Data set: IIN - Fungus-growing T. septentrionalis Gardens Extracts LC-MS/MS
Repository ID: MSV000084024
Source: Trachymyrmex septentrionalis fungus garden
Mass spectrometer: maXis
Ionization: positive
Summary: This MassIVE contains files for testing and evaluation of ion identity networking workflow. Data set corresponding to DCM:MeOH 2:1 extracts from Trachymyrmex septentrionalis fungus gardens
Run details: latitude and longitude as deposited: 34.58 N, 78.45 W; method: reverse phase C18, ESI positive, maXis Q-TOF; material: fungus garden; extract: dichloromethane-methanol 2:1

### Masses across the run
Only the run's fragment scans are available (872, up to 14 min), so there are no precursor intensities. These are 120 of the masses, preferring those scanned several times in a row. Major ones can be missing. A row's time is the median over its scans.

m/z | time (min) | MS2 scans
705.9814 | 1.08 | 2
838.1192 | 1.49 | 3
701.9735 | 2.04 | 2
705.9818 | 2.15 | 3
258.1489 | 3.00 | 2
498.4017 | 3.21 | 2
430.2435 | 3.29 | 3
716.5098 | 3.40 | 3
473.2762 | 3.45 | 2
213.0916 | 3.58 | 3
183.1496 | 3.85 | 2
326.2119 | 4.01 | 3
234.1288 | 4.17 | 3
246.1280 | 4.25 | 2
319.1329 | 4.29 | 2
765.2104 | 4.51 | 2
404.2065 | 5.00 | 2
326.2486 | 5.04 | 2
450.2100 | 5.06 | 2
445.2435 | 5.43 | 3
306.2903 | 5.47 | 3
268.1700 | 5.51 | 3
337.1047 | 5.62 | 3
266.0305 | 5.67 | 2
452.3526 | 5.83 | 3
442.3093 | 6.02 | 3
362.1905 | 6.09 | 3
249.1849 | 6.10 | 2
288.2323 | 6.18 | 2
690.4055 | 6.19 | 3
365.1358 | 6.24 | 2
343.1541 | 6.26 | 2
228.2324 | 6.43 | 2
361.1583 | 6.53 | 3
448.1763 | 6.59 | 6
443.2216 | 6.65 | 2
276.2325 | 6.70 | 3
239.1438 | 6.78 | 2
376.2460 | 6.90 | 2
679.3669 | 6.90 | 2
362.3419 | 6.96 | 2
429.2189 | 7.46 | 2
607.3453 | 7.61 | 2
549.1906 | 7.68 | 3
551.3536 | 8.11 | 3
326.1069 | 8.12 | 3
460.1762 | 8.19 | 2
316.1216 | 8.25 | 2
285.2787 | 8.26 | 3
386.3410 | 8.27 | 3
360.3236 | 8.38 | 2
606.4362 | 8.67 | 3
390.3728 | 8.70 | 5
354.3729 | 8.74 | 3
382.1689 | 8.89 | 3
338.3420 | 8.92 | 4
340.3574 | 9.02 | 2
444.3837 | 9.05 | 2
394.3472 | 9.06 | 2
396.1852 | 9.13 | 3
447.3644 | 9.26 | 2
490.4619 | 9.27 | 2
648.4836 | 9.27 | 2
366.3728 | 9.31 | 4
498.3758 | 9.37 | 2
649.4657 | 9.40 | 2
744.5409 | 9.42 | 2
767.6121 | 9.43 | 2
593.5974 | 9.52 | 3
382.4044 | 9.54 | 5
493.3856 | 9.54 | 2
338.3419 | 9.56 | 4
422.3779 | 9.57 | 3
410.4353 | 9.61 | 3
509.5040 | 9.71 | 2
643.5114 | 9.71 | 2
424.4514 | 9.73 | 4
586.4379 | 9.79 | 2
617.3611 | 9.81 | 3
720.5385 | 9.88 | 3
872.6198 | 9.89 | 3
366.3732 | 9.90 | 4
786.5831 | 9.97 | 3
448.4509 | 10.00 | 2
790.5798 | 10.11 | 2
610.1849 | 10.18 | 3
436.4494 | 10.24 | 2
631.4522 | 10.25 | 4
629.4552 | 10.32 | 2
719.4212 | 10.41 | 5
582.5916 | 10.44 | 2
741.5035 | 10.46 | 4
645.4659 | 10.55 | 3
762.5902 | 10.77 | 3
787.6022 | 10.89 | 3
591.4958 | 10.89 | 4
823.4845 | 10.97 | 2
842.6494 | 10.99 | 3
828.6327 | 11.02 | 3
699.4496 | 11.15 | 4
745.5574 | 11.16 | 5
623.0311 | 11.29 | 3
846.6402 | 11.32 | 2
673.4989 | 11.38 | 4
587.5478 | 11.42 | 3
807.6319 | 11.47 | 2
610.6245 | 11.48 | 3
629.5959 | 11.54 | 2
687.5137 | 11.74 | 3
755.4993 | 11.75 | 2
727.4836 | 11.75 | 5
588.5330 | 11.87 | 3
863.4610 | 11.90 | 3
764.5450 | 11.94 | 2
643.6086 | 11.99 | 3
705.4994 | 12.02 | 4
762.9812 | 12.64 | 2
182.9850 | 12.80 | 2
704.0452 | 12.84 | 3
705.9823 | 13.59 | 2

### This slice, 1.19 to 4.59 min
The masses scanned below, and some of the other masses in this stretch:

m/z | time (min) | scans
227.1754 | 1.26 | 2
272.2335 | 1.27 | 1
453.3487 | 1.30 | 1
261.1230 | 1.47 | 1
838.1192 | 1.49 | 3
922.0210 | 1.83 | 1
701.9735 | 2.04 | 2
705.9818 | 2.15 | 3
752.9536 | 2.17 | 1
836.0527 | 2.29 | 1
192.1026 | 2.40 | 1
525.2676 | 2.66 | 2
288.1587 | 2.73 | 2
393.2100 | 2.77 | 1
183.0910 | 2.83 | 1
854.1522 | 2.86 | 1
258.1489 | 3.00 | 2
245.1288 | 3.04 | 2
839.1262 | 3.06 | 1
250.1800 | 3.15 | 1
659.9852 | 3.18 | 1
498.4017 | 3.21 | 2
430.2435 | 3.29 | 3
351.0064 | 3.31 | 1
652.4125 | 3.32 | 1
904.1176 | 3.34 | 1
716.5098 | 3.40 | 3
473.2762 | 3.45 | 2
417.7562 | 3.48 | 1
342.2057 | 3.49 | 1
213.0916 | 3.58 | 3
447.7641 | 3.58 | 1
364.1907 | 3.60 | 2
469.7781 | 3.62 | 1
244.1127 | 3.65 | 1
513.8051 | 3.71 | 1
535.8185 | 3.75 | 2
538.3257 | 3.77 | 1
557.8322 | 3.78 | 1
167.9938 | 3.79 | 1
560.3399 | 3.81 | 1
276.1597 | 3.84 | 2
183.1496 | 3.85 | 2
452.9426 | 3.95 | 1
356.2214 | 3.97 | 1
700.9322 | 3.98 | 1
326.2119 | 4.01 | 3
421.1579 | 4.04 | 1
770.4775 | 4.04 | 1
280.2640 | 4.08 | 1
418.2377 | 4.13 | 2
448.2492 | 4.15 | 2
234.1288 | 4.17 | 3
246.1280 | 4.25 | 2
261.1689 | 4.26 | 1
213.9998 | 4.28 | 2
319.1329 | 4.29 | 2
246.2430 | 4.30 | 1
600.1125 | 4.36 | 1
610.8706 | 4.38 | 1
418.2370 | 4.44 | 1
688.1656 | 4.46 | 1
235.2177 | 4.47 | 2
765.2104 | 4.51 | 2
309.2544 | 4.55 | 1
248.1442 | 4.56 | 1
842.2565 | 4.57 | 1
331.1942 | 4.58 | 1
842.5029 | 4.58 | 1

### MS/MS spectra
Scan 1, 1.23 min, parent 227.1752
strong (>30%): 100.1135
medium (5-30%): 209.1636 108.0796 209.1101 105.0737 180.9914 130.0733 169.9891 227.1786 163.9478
Ion formula C12H23N2O2+; adduct and structure open. A better scan would help confirm this.

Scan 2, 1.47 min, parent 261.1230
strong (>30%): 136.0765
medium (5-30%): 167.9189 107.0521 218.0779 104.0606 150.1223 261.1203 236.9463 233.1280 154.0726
Ion C14H17N2O3+, likely [M+H]+ of C14H16N2O3; structure open. Confidence 0.98.
Ranked candidates for C14H16N2O3 [M+H]+: cyclo(tyrosyl-prolyl), O=C1NC(Cc2ccc(O)cc2)C(=O)N2CCCC12: 0.47 | none of these: 0.53
Peaks: 136.0765 C8H10NO+ | 233.1280 C13H17N2O2+ loss of CO | 261.1203 precursor

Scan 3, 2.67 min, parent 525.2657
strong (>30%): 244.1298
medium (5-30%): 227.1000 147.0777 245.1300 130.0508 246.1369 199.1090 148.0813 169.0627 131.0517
Ion C23H37N6O8+, likely [M+H]+ of C23H36N6O8; structure open. Confidence 0.86. Likely class: Polypeptides.
Ranked candidates for C23H36N6O8 [M+H]+: CC(C)CC(NC(=O)CNC(=O)C1CCC(=O)N1)C(=O)N1CCCC1C(=O)NC(CCC(N)=O)C(=O)O (in silico): 0.06 | CCC(C)C(NC(=O)CNC(=O)C1CCC(=O)N1)C(=O)N1CCCC1C(=O)NC(CCC(N)=O)C(=O)O (in silico): 0.04 | none of these: 0.90
Peaks: 130.0508 C5H8NO3+ | 147.0777 C5H11N2O3+ | 199.1090 C9H15N2O3+ | 244.1298 C10H18N3O4+ | 245.1300 C14H17N2O2+

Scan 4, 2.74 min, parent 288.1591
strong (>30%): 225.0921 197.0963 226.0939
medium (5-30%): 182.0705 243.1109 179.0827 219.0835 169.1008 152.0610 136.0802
Ion C17H22NO3+, likely [M+NH4]+ of C17H18O3; structure open. Confidence 0.88.
Peaks: 169.1008 C13H13+ | 197.0963 C14H13O+ loss of C3H9NO2 | 225.0921 C15H13O2+

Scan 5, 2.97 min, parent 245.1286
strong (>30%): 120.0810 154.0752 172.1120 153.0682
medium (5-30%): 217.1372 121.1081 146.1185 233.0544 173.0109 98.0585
Tentative composition C14H17N2O2+. A better scan would help confirm this.

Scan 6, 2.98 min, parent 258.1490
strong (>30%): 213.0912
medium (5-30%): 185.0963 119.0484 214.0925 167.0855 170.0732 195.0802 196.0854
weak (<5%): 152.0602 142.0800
Ion formula C16H20NO2+; adduct and structure open. Confidence 1.00.
Peaks: 119.0484 C8H7O+ | 167.0855 C13H11+ loss of C3H9NO2 | 185.0963 C13H13O+ loss of C3H7NO | 195.0802 C14H11O+ | 213.0912 C14H13O2+ loss of C2H7N

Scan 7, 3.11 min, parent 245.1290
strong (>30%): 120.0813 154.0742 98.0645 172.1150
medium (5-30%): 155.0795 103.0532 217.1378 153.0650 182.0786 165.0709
Ion C14H17N2O2+, likely [M+H]+ of C14H16N2O2; structure open. Confidence 0.92. Likely class: Carboxylic acids and derivatives.
Ranked candidates for C14H16N2O2 [M+H]+: cyclo(L-Phe-D-Pro), O=C1NC(Cc2ccccc2)C(=O)N2CCCC12: 0.24 | none of these: 0.76
Peaks: 103.0532 C8H7+ | 120.0813 C8H10N+ | 153.0650 C7H9N2O2+ loss of C7H8 | 165.0709 C13H9+

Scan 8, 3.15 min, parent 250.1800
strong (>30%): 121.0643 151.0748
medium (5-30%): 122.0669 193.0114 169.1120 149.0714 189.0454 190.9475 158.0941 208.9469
Ion formula C15H24NO2+; adduct and structure open. Confidence 0.98.
Peaks: 121.0643 C8H9O+ | 151.0748 C9H11O2+ loss of C6H13N

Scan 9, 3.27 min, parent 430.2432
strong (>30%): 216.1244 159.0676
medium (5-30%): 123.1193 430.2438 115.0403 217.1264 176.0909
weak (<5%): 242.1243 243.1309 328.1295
Likely COC(=O)CCC(=O)OCCN1C(C)(C)CC(OC(=O)CCC(=O)OC)CC1(C)C (C21H35NO8, [M+H]+). Confidence 0.75.
Ranked candidates for C21H35NO8 [M+H]+: COC(=O)CCC(=O)OCCN1C(C)(C)CC(OC(=O)CCC(=O)OC)CC1(C)C: 0.75 | none of these: 0.25
Peaks: 176.0909 C7H14NO4+ | 216.1244 C10H18NO4+ | 242.1243 C8H20NO7+ | 430.2438 precursor

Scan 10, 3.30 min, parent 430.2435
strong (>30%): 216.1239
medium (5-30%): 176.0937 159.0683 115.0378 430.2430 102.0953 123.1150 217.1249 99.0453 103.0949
Likely COC(=O)CCC(=O)OCCN1C(C)(C)CC(OC(=O)CCC(=O)OC)CC1(C)C (C21H35NO8, [M+H]+). Confidence 0.74.
Ranked candidates for C21H35NO8 [M+H]+: COC(=O)CCC(=O)OCCN1C(C)(C)CC(OC(=O)CCC(=O)OC)CC1(C)C: 0.74 | none of these: 0.26
Peaks: 99.0453 C5H7O2+ | 115.0378 C5H7O3+ (piece *C(=O)CCC(=O)OC) | 216.1239 C10H18NO4+ | 430.2430 precursor

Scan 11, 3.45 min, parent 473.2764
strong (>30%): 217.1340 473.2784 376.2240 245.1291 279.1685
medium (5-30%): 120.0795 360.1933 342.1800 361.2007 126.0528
Ion C25H37N4O5+, likely [M+H]+ of C25H36N4O5; structure open. Confidence 0.94. Likely class: Polypeptides.
Ranked candidates for C25H36N4O5 [M+H]+: CCC(C)C(NC(=O)C(Cc1ccccc1)NC(=O)C1CCCN1C(=O)C1CCCN1)C(=O)O (in silico): 0.06 | CC(C)CC(NC(=O)C(Cc1ccccc1)NC(=O)C1CCCN1C(=O)C1CCCN1)C(=O)O (in silico): 0.05 | none of these: 0.89
Peaks: 120.0795 C8H10N+ | 217.1340 C13H17N2O+ | 245.1291 C14H17N2O2+ | 342.1800 C19H24N3O3+ | 376.2240 C20H30N3O4+ loss of C5H7NO | 473.2784 precursor

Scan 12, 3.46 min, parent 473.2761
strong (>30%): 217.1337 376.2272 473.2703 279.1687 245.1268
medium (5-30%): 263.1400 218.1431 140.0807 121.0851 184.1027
Ion C25H37N4O5+, likely [M+H]+ of C25H36N4O5; structure open. Confidence 0.93. Likely class: Polypeptides. A better scan would help confirm this.
Peaks: 121.0851 C5H13O3+ | 140.0807 C6H10N3O+ | 217.1337 C13H17N2O+ | 245.1268 C14H17N2O2+ | 263.1400 C14H19N2O3+ | 279.1687 C15H23N2O3+ | 473.2703 precursor

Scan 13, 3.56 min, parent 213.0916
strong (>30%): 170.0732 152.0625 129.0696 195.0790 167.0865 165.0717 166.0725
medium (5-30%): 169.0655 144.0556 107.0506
Ion formula C14H13O2+; adduct and structure open. Confidence 0.98.
Peaks: 129.0696 C10H9+ loss of C4H4O2 | 167.0865 C13H11+ loss of CH2O2 | 169.0655 C12H9O+ loss of C2H4O | 195.0790 C14H11O+ loss of H2O

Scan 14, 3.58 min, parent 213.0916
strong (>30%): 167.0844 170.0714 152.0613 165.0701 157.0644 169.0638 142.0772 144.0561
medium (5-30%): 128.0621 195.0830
Ion formula C14H13O2+; adduct and structure open. Confidence 1.00.
Peaks: 157.0644 C11H9O+ loss of C3H4O | 165.0701 C13H9+ loss of CH4O2 | 167.0844 C13H11+ loss of CH2O2 | 169.0638 C12H9O+ loss of C2H4O

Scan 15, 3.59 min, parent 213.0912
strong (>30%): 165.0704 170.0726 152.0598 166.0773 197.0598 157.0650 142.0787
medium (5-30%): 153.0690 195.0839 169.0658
Ion formula C14H13O2+; adduct and structure open. Confidence 0.99.
Peaks: 153.0690 C12H9+ loss of C2H4O2 | 157.0650 C11H9O+ loss of C3H4O | 165.0704 C13H9+ loss of CH4O2 | 169.0658 C12H9O+ loss of C2H4O | 197.0598 C13H9O2+ loss of CH4

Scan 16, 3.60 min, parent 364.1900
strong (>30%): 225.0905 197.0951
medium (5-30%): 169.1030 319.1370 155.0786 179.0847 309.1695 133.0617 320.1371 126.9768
Tentative composition C23H26NO3+. Confidence 0.72.
Peaks: 179.0847 C14H11+ | 197.0951 C14H13O+ | 225.0905 C15H13O2+

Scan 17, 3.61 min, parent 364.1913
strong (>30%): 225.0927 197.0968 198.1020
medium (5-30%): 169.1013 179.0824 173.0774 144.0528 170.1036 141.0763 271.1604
Ion C23H26NO3+, likely [M+H]+ of C23H25NO3; structure open. Confidence 0.79.
Peaks: 169.1013 C13H13+ | 197.0968 C14H13O+ | 225.0927 C15H13O2+

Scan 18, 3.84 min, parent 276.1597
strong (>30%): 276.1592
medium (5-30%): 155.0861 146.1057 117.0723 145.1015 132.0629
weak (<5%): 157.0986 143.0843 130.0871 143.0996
Ion C16H22NO3+, likely [M+H]+ of C16H21NO3; structure open.

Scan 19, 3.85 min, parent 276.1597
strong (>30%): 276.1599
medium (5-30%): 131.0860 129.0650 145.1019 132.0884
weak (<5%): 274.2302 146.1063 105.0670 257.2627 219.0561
Tentative composition C16H22NO3+.

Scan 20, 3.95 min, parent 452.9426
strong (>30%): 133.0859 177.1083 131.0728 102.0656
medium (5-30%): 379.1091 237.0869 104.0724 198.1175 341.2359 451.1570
No confident formula. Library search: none.

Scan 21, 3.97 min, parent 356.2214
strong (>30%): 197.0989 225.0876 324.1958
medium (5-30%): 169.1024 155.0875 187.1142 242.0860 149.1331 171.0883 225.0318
Tentative composition C22H30NO3+. Some main peaks are unassigned, so the spectrum may be mixed.

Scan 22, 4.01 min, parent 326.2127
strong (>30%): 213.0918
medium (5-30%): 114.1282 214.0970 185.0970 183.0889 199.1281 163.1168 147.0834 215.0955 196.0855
Tentative composition C21H28NO2+. A better scan would help confirm this. Confidence 0.83.
Peaks: 114.1282 C7H16N+ | 185.0970 C13H13O+ | 213.0918 C14H13O2+

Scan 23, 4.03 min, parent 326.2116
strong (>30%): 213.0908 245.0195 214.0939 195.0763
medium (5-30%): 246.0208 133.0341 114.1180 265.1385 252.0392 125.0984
Tentative composition C21H28NO2+. A better scan would help confirm this. Some main peaks are unassigned, so the spectrum may be mixed.

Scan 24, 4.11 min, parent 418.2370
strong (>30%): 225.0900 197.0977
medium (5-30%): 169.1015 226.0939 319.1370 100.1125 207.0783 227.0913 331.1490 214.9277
Fragments with one fitting formula: 169.1015 C13H13+, 100.1125 C6H14N+. No confident formula. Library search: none.

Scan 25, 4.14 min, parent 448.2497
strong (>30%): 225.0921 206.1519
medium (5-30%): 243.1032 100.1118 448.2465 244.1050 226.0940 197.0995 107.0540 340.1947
Fragments with one fitting formula: 100.1118 C6H14N+. No confident formula. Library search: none.

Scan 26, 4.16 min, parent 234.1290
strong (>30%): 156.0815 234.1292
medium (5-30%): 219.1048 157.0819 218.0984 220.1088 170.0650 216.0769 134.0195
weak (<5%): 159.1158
Tentative composition C17H16N+. The call may need more than this one scan. Confidence 0.58.
Peaks: 156.0815 C11H10N+ loss of C6H6 | 234.1292 precursor

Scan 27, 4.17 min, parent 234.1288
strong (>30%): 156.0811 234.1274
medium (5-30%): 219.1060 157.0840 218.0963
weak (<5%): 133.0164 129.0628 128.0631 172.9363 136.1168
Precursor loses C6H6 to 156.0811. Candidate ion formulas, none certain: C17H16N+, score 0.67; C14H20NS+, score 0.08. Top candidate: [M+H]+ of C17H15N. Under C17H16N+: peaks explained: 218.0963 C16H12N+, 156.0811 C11H10N+. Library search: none.

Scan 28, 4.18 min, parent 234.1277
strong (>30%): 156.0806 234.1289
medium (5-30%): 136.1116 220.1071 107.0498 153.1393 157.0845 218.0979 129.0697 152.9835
Precursor loses C6H6 to 156.0806. Candidate ion formulas, none certain: C17H16N+, score 0.95. Top candidate: [M+H]+ of C17H15N. Under C17H16N+: assigned product ions: 218.0979 C16H12N+, 156.0806 C11H10N+, 129.0697 C10H9+. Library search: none.

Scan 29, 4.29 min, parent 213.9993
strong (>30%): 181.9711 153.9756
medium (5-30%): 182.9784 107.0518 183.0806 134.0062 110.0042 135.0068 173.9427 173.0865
Reads as inorganic or metal-containing ion. A better scan would help confirm this. Confidence 0.78.

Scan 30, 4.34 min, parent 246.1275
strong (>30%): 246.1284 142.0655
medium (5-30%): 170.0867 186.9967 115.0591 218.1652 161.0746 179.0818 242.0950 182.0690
Fragments with one fitting formula: 142.0655 C10H8N+. Candidate ion formulas, none certain: C18H16N+, score 0.12. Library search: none.

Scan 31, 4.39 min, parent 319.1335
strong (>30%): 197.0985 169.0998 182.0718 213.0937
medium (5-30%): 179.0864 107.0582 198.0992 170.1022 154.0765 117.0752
No confident formula. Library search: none.

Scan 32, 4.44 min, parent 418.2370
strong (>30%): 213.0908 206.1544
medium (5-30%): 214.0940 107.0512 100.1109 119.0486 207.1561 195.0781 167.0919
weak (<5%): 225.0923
Tentative composition C27H32NO3+. Confidence 0.64.
Ranked candidates for C27H31NO3 [M+H]+: COc1ccccc1C(CC(=O)NCCc1ccccc1)c1ccc(OC(C)C)cc1: 0.13 | O=C(C1=CC=C(c2ccc(O)cc2)CCC1)N1CCC(COCc2ccccc2)CC1: 0.11 | none of these: 0.76
Peaks: 100.1109 C6H14N+ | 119.0486 C8H7O+ | 206.1544 C13H20NO+ | 213.0908 C14H13O2+ | 225.0923 C15H13O2+

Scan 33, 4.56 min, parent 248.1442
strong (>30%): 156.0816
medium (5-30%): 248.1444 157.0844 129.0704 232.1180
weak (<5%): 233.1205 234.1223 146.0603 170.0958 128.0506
Ion C18H18N+, likely [M+H]+ of C18H17N; structure open. A better scan would help confirm this. Confidence 0.73.
Peaks: 129.0704 C10H9+ | 156.0816 C11H10N+ loss of C7H8 | 248.1444 precursor

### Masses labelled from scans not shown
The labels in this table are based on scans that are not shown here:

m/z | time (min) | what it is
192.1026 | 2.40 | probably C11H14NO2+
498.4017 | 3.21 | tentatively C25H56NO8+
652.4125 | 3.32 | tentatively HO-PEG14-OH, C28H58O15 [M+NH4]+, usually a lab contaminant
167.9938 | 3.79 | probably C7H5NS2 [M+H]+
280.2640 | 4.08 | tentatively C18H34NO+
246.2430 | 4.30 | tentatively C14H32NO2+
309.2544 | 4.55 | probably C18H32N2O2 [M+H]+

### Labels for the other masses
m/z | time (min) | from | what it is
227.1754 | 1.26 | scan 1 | probably C12H23N2O2+
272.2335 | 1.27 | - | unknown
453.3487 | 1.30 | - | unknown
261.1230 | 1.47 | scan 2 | probably C14H16N2O3 [M+H]+
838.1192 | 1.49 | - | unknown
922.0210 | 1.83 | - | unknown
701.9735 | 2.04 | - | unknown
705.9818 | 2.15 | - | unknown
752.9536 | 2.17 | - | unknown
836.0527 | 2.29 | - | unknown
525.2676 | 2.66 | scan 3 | probably C23H36N6O8 [M+H]+
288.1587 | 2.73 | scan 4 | probably C17H18O3 [M+NH4]+
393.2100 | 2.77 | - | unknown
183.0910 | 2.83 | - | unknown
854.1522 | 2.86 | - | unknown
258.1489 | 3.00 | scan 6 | C16H20NO2+
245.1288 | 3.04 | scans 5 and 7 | probably C14H16N2O2 [M+H]+
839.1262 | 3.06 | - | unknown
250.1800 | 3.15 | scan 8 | C15H24NO2+
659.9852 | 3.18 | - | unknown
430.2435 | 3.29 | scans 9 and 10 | likely COC(=O)CCC(=O)OCCN1C(C)(C)CC(OC(=O)CCC(=O)OC)CC1(C)C, C21H35NO8 [M+H]+, usually a lab contaminant
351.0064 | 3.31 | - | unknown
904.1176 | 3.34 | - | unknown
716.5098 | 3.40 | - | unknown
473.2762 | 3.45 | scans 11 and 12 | probably C25H36N4O5 [M+H]+
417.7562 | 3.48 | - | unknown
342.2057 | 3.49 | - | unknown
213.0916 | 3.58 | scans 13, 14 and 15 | C14H13O2+
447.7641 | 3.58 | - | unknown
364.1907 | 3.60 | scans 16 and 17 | probably C23H25NO3 [M+H]+
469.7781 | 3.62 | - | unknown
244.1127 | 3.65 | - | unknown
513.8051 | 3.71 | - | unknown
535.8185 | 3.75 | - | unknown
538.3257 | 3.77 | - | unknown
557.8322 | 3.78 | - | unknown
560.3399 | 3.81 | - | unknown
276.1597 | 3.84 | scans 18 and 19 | probably C16H21NO3 [M+H]+
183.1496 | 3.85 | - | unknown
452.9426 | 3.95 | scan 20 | unknown
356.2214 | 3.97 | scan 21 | tentatively C22H30NO3+ (the spectrum may be mixed)
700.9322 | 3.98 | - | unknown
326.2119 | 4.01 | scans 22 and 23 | tentatively C21H28NO2+
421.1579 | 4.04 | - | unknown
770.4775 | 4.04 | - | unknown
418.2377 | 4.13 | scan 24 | unknown
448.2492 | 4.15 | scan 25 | unknown
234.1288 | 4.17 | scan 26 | tentatively C17H16N+
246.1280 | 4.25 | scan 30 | unknown
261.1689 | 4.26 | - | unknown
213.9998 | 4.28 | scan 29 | probably an inorganic or metal-containing ion
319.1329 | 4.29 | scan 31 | unknown
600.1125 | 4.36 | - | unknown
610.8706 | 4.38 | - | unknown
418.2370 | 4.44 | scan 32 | tentatively C27H32NO3+
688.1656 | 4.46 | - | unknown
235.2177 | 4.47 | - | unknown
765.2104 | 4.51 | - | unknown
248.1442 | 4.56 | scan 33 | probably C18H17N [M+H]+
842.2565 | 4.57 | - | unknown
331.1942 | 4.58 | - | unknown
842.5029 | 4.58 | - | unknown